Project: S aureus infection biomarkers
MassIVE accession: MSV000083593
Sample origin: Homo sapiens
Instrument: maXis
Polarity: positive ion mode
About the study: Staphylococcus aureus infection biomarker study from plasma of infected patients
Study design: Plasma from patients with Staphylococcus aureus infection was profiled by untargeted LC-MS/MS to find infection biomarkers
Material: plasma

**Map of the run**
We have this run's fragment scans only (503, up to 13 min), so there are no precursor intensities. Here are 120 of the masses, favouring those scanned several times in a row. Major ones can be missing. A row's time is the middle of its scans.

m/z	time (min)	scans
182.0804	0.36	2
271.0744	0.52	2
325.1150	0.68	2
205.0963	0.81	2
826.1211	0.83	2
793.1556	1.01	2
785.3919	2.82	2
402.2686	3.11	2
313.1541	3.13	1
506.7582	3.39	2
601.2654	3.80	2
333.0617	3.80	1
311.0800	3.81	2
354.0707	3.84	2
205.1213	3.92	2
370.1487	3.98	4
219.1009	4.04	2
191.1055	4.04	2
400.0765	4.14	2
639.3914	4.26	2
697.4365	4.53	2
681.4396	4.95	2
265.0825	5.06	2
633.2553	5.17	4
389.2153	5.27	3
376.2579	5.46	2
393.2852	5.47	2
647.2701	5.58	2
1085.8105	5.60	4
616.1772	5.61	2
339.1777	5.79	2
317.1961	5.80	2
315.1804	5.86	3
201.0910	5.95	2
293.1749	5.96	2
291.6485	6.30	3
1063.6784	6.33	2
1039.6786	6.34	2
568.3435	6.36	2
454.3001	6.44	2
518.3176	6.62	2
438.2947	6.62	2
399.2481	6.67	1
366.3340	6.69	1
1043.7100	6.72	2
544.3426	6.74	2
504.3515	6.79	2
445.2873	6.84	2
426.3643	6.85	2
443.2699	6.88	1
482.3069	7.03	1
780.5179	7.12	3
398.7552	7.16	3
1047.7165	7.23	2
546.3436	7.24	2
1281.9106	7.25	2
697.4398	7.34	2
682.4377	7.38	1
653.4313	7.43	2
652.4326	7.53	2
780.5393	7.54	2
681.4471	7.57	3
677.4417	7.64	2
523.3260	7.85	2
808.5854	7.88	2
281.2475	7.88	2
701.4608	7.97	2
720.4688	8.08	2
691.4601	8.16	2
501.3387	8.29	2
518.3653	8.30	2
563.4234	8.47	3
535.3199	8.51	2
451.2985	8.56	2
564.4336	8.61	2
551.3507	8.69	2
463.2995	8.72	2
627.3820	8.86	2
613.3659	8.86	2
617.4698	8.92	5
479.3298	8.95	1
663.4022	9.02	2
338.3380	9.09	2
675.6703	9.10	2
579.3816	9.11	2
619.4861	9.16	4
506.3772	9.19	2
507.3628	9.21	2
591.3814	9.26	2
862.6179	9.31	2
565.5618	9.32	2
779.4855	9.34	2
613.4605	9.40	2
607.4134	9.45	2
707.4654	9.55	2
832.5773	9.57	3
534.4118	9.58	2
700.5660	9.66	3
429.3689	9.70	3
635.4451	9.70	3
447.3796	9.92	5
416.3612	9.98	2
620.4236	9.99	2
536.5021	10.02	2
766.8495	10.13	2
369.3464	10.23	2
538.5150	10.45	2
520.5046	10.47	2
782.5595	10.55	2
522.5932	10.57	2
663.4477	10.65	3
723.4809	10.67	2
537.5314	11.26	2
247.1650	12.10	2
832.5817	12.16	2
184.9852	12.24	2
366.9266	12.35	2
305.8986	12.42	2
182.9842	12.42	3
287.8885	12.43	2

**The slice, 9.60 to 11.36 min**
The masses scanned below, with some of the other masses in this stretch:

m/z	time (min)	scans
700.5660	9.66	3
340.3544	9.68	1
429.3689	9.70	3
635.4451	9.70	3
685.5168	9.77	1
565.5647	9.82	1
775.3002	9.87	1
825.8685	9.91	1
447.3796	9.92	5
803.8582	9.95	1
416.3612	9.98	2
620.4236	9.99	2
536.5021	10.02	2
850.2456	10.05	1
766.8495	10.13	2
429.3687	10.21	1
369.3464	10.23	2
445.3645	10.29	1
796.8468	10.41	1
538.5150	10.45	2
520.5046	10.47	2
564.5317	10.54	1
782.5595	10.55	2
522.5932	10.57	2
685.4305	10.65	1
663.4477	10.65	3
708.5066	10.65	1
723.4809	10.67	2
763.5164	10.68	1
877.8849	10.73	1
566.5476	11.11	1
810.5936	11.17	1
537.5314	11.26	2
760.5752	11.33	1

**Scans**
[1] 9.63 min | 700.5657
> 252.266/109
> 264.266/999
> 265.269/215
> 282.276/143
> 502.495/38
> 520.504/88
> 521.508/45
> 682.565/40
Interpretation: Lipid: HexCer 18:1;O2/16:0 (C40H77NO8, [M+H]+). Double-bond positions are not determined.
Peak assignments: 252.266 C17H34N+; 264.266 C18H34N+; 282.276 C18H36NO+; 520.504 C34H66NO2+; 521.508 C38H65+; 682.565 C40H76NO7+ (loss of H2O)

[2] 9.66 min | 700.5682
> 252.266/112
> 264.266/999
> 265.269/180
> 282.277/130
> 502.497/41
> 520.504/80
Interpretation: [M+H]+ of HexCer 18:1;O2/16:0, C40H77NO8 (rule-based lipid annotation).
Peak assignments: 252.266 C17H34N+; 264.266 C18H34N+; 282.277 C18H36NO+; 502.497 C34H64NO+; 520.504 C34H66NO2+

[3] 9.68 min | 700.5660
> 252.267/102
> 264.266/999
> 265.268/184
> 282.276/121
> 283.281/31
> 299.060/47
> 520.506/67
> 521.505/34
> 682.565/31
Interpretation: The fragments point to hexosylceramide: HexCer 18:1;O2/16:0, C40H77NO8, [M+H]+. Double-bond positions are not determined.
Peak assignments: 252.267 C17H34N+; 264.266 C18H34N+; 282.276 C18H36NO+; 520.506 C34H66NO2+

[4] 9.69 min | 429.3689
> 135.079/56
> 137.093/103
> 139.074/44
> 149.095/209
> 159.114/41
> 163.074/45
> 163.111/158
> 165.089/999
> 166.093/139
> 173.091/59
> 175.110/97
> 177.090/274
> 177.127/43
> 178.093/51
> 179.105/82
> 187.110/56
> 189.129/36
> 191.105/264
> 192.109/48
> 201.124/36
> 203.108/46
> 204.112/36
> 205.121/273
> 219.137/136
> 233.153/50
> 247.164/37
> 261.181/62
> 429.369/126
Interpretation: C29H49O2+; most likely C29H48O2 as [M+H]+. No structure assigned. (p = 0.72). Likely class: Prenol lipids.
Peak assignments: 135.079 C9H11O+; 139.074 C8H11O2+; 149.095 C10H13O+; 163.074 C10H11O2+; 163.111 C11H15O+; 165.089 C10H13O2+; 175.110 C12H15O+; 177.090 C11H13O2+; 177.127 C12H17O+; 179.105 C11H15O2+; 187.110 C13H15O+; 191.105 C12H15O2+; 205.121 C13H17O2+; 219.137 C14H19O2+; 233.153 C15H21O2+; 261.181 C17H25O2+; 429.369 C29H49O2+ (precursor)

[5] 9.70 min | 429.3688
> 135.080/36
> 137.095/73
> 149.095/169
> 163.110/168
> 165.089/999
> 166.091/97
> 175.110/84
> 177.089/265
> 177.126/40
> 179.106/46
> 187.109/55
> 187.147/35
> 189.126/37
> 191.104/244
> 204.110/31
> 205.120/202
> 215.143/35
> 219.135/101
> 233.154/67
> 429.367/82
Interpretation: The ion is C29H49O2+. (p = 0.98). Likely class: Prenol lipids.
Peak assignments: 137.095 C9H13O+; 149.095 C10H13O+; 163.110 C11H15O+; 165.089 C10H13O2+; 175.110 C12H15O+; 177.089 C11H13O2+; 177.126 C12H17O+; 179.106 C11H15O2+; 191.104 C12H15O2+; 205.120 C13H17O2+; 219.135 C14H19O2+; 233.154 C15H21O2+; 429.367 C29H49O2+ (precursor)
Candidates for C29H48O2 [M+H]+, with the chance of each: Cc1c(C)c2c(c(C)c1O)CCC(C)(C=CCC(C)CCCC(C)CCCC(C)C)O2 (26%); other (74%)

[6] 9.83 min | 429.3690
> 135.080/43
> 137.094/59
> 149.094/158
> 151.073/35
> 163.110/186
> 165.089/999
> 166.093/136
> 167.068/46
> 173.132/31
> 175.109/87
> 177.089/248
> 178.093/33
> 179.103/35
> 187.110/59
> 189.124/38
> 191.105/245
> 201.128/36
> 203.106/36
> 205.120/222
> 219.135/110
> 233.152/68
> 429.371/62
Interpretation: C29H49O2+; most likely C29H48O2 as [M+H]+. No structure assigned. (p = 0.72). Likely class: Prenol lipids.
Peak assignments: 135.080 C9H11O+; 137.094 C9H13O+; 149.094 C10H13O+; 163.110 C11H15O+; 165.089 C10H13O2+; 175.109 C12H15O+; 177.089 C11H13O2+; 187.110 C13H15O+; 191.105 C12H15O2+; 205.120 C13H17O2+; 219.135 C14H19O2+; 233.152 C15H21O2+; 429.371 C29H49O2+ (precursor)

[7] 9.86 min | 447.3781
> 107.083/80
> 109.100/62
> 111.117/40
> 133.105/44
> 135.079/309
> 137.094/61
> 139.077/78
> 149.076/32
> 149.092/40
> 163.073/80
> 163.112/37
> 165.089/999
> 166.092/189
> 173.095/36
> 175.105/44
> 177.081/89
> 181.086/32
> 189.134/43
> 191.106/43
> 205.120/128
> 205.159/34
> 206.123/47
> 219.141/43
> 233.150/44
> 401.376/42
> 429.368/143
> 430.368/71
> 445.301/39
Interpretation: C29H51O3+; most likely C29H50O3 as [M+H]+. No structure assigned. (p = 0.83). Likely class: Prenol lipids.
Peak assignments: 109.100 C8H13+; 135.079 C9H11O+; 163.073 C10H11O2+; 165.089 C10H13O2+; 191.106 C12H15O2+; 205.120 C13H17O2+; 233.150 C15H21O2+; 401.376 C28H49O+ (loss of CH2O2); 429.368 C29H49O2+ (loss of H2O)
Candidates for C29H50O3 [M+H]+, with the chance of each: Tocopherylquinone, CC1=C(C)C(=O)C(CCC(C)(O)CCCC(C)CCCC(C)CCCC(C)C)=C(C)C1=O (50%); CC1=C(C)C(=O)C2(CCC(C)CCCC(C)CCCC(C)CCCC(C)C)OC2(C)C1=O (6%); CC1=C(C)C2=C(CCC(C)(CCCC(C)CCCC(C)CCCC(C)C)O2)C(C)(O)C1=O (6%); Cc1c(O)c(C)c2c(c1CO)OC(C)(CCCC(C)CCCC(C)CCCC(C)C)CC2 (5%); CC1=C(C)C(C)(O)C(=O)C2=C1OC(C)(CCCC(C)CCCC(C)CCCC(C)C)CC2 (4%); other (29%)

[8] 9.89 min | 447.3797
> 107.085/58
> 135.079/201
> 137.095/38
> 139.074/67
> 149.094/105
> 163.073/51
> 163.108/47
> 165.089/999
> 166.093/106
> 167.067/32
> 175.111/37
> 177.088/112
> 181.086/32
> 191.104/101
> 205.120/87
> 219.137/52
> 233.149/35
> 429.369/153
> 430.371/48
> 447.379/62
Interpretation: C29H51O3+; most likely C29H50O3 as [M+H]+. No structure assigned. (p = 0.84). Likely class: Prenol lipids.
Peak assignments: 107.085 C8H11+; 135.079 C9H11O+; 139.074 C8H11O2+; 149.094 C10H13O+; 163.073 C10H11O2+; 165.089 C10H13O2+; 191.104 C12H15O2+; 205.120 C13H17O2+; 219.137 C14H19O2+; 429.369 C29H49O2+ (loss of H2O); 447.379 C29H51O3+ (precursor)
Candidates for C29H50O3 [M+H]+, with the chance of each: Tocopherylquinone, CC1=C(C)C(=O)C(CCC(C)(O)CCCC(C)CCCC(C)CCCC(C)C)=C(C)C1=O (50%); CC1=C(C)C(=O)C2(CCC(C)CCCC(C)CCCC(C)CCCC(C)C)OC2(C)C1=O (6%); CC1=C(C)C2=C(CCC(C)(CCCC(C)CCCC(C)CCCC(C)C)O2)C(C)(O)C1=O (6%); Cc1c(O)c(C)c2c(c1CO)OC(C)(CCCC(C)CCCC(C)CCCC(C)C)CC2 (5%); CC1=C(C)C(C)(O)C(=O)C2=C1OC(C)(CCCC(C)CCCC(C)CCCC(C)C)CC2 (4%); other (29%)

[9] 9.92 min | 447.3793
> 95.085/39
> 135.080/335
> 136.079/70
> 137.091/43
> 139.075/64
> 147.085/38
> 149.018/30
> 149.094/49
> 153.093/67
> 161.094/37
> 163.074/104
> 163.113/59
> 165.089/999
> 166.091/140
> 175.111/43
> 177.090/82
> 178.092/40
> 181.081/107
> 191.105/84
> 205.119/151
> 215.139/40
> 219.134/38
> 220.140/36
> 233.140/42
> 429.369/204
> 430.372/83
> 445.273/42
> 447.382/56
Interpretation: C29H51O3+; most likely C29H50O3 as [M+H]+. No structure assigned. (p = 0.84). Likely class: Prenol lipids.
Peak assignments: 135.080 C9H11O+; 139.075 C8H11O2+; 149.094 C10H13O+; 163.074 C10H11O2+; 163.113 C11H15O+; 165.089 C10H13O2+; 175.111 C12H15O+; 177.090 C11H13O2+; 191.105 C12H15O2+; 205.119 C13H17O2+; 429.369 C29H49O2+ (loss of H2O); 447.382 C29H51O3+ (precursor)
Candidates for C29H50O3 [M+H]+, with the chance of each: Tocopherylquinone, CC1=C(C)C(=O)C(CCC(C)(O)CCCC(C)CCCC(C)CCCC(C)C)=C(C)C1=O (50%); CC1=C(C)C(=O)C2(CCC(C)CCCC(C)CCCC(C)CCCC(C)C)OC2(C)C1=O (6%); CC1=C(C)C2=C(CCC(C)(CCCC(C)CCCC(C)CCCC(C)C)O2)C(C)(O)C1=O (6%); Cc1c(O)c(C)c2c(c1CO)OC(C)(CCCC(C)CCCC(C)CCCC(C)C)CC2 (5%); CC1=C(C)C(C)(O)C(=O)C2=C1OC(C)(CCCC(C)CCCC(C)CCCC(C)C)CC2 (4%); other (29%)

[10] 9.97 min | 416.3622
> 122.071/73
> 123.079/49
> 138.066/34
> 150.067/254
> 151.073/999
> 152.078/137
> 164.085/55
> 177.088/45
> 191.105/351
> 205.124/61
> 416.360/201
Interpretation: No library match. Candidate ion formulas, none certain: C26H46N3O+ 0.64. The first would be C26H45N3O as [M+H]+. Assuming C26H46N3O+: assigned ions: 150.067 C7H8N3O+, 123.079 C8H11O+, 122.071 C6H8N3+.

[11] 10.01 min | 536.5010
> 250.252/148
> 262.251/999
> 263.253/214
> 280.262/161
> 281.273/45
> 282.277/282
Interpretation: Tentatively the lipid Cer 34:2;O2 (C34H65NO3, [M+H]+). (p = 0.53).
Peak assignments: 250.252 C17H32N+; 262.251 C18H32N+; 280.262 C18H34NO+; 282.277 C18H36NO+

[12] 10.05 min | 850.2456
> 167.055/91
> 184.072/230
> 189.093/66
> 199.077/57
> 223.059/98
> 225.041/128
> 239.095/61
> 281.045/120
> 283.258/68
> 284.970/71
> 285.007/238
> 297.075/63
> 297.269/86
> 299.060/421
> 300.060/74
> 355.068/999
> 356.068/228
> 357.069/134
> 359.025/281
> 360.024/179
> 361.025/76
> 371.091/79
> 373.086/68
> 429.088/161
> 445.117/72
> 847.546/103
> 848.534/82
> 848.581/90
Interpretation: Likely siloxane background ion. (p = 0.95)

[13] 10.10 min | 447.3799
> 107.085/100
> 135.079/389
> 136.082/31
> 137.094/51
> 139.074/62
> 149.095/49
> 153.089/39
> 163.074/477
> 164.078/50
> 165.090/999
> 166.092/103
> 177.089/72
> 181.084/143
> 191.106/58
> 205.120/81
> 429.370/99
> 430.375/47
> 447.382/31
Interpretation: C29H51O3+; most likely C29H50O3 as [M+H]+. No structure assigned. (p = 0.85). Likely class: Prenol lipids.
Peak assignments: 107.085 C8H11+; 135.079 C9H11O+; 137.094 C9H13O+; 139.074 C8H11O2+; 149.095 C10H13O+; 163.074 C10H11O2+; 165.090 C10H13O2+; 177.089 C11H13O2+; 181.084 C10H13O3+; 191.106 C12H15O2+; 205.120 C13H17O2+; 429.370 C29H49O2+ (loss of H2O); 447.382 C29H51O3+ (precursor)
Candidates for C29H50O3 [M+H]+, with the chance of each: Tocopherylquinone, CC1=C(C)C(=O)C(CCC(C)(O)CCCC(C)CCCC(C)CCCC(C)C)=C(C)C1=O (50%); CC1=C(C)C(=O)C2(CCC(C)CCCC(C)CCCC(C)CCCC(C)C)OC2(C)C1=O (6%); CC1=C(C)C2=C(CCC(C)(CCCC(C)CCCC(C)CCCC(C)C)O2)C(C)(O)C1=O (6%); Cc1c(O)c(C)c2c(c1CO)OC(C)(CCCC(C)CCCC(C)CCCC(C)C)CC2 (5%); CC1=C(C)C(C)(O)C(=O)C2=C1OC(C)(CCCC(C)CCCC(C)CCCC(C)C)CC2 (4%); other (29%)

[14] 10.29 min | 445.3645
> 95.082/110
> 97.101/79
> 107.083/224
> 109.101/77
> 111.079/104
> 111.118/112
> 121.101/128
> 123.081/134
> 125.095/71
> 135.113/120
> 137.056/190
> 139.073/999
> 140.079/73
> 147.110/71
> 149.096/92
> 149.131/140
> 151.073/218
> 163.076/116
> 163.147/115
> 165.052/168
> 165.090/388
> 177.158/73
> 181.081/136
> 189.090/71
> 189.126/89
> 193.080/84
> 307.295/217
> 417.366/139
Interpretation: The ion is C29H49O3+. (p = 0.99).
Peak assignments: 97.101 C7H13+; 107.083 C8H11+; 109.101 C8H13+; 111.079 C7H11O+; 111.118 C8H15+; 121.101 C9H13+; 123.081 C8H11O+; 125.095 C8H13O+; 149.096 C10H13O+; 149.131 C11H17+; 151.073 C9H11O2+; 163.076 C10H11O2+; 163.147 C12H19+; 165.090 C10H13O2+; 189.090 C12H13O2+; 189.126 C13H17O+; 307.295 C21H39O+

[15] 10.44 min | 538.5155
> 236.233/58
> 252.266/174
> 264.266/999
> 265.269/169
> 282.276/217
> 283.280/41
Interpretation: Cer 18:1;O2/16:0, C34H67NO3, [M+H]+; ceramide by its class-specific fragments. Double-bond positions are not determined.
Peak assignments: 252.266 C17H34N+; 264.266 C18H34N+; 282.276 C18H36NO+

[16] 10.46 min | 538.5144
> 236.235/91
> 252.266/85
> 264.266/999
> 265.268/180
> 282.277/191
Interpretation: Fragments are those of a ceramide. Mass fits Cer 18:1;O2/16:0, C34H67NO3, as [M+H]+.
Peak assignments: 236.235 C16H30N+; 252.266 C17H34N+; 264.266 C18H34N+; 282.277 C18H36NO+

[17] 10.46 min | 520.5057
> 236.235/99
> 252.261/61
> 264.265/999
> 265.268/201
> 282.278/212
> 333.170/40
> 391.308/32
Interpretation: Comes out with scan 15, and together they fit one molecule, C34H67NO3, as [M+H]+ there and [M+H-H2O]+ here. Fragments are those of a ceramide. Mass fits Cer 18:1;O2/16:0, C34H67NO3, as [M+H-H2O]+.
Peak assignments: 236.235 C16H30N+; 264.265 C18H34N+; 282.278 C18H36NO+

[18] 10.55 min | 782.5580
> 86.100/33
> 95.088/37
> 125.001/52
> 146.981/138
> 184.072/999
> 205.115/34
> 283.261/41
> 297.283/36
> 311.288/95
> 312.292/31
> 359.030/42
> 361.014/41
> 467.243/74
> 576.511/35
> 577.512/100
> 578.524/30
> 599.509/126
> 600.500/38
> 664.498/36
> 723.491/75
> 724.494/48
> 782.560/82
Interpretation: The ion is C42H82NNaO8P+. (p = 0.97). Likely class: Glycerophospholipids.
Peak assignments: 146.981 C2H5NaO4P+; 283.261 C18H35O2+; 723.491 C39H73NaO8P+ (loss of C3H9N); 782.560 C42H82NNaO8P+ (precursor)

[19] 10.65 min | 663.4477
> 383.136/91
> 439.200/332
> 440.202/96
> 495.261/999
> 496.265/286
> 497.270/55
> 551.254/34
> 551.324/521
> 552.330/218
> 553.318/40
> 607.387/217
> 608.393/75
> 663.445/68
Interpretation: The ion is C42H64O4P+. (p = 0.95). Likely class: Organic phosphoric acids and derivatives.
Peak assignments: 383.136 C22H24O4P+; 439.200 C26H32O4P+; 495.261 C30H40O4P+; 551.324 C34H48O4P+; 607.387 C38H56O4P+ (loss of C4H8); 663.445 C42H64O4P+ (precursor)

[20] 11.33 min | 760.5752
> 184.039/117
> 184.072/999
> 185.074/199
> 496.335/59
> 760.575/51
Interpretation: Probably PC 34:1, C42H82NO8P, as [M+H]+. (p = 0.82).
Peak assignments: 184.039 C11H6NO2+; 184.072 C5H15NO4P+; 496.335 C24H51NO7P+; 760.575 C42H83NO8P+ (precursor)

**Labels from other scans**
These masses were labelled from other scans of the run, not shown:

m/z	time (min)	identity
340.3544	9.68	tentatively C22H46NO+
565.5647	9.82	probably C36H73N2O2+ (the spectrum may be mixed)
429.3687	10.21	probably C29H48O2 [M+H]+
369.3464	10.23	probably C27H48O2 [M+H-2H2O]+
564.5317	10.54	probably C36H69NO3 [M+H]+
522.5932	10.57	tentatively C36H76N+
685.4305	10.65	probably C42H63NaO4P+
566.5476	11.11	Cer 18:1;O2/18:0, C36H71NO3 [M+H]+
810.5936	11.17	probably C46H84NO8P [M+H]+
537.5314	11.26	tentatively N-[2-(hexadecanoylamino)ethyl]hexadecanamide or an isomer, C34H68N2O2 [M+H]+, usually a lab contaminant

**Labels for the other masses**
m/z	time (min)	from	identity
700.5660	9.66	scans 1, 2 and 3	HexCer 18:1;O2/16:0, C40H77NO8 [M+H]+
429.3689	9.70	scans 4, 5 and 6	probably C29H48O2 [M+H]+
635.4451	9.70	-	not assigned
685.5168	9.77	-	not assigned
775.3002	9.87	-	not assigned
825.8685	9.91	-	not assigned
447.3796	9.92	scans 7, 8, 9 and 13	probably C29H50O3 [M+H]+
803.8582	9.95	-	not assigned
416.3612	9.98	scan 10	not assigned
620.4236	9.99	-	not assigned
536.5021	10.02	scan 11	tentatively Cer 34:2;O2, C34H65NO3 [M+H]+
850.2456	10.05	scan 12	probably a siloxane background ion
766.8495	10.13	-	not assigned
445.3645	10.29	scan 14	C29H49O3+
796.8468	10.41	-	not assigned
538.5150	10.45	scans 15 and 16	Cer 18:1;O2/16:0, C34H67NO3 [M+H]+
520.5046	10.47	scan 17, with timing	probably [M+H-H2O]+ of the molecule that gives 538.5150 (Cer 18:1;O2/16:0)
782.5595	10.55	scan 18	C42H82NNaO8P+
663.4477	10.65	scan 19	C42H64O4P+
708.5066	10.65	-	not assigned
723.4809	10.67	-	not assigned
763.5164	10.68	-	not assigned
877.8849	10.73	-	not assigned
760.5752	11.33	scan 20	likely PC 34:1, C42H82NO8P [M+H]+

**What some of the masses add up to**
- At 10.45 min, 2 masses probably come from one molecule, Cer 18:1;O2/16:0 (C34H67NO3): 538.5150 [M+H]+ and 520.5046 [M+H-H2O]+.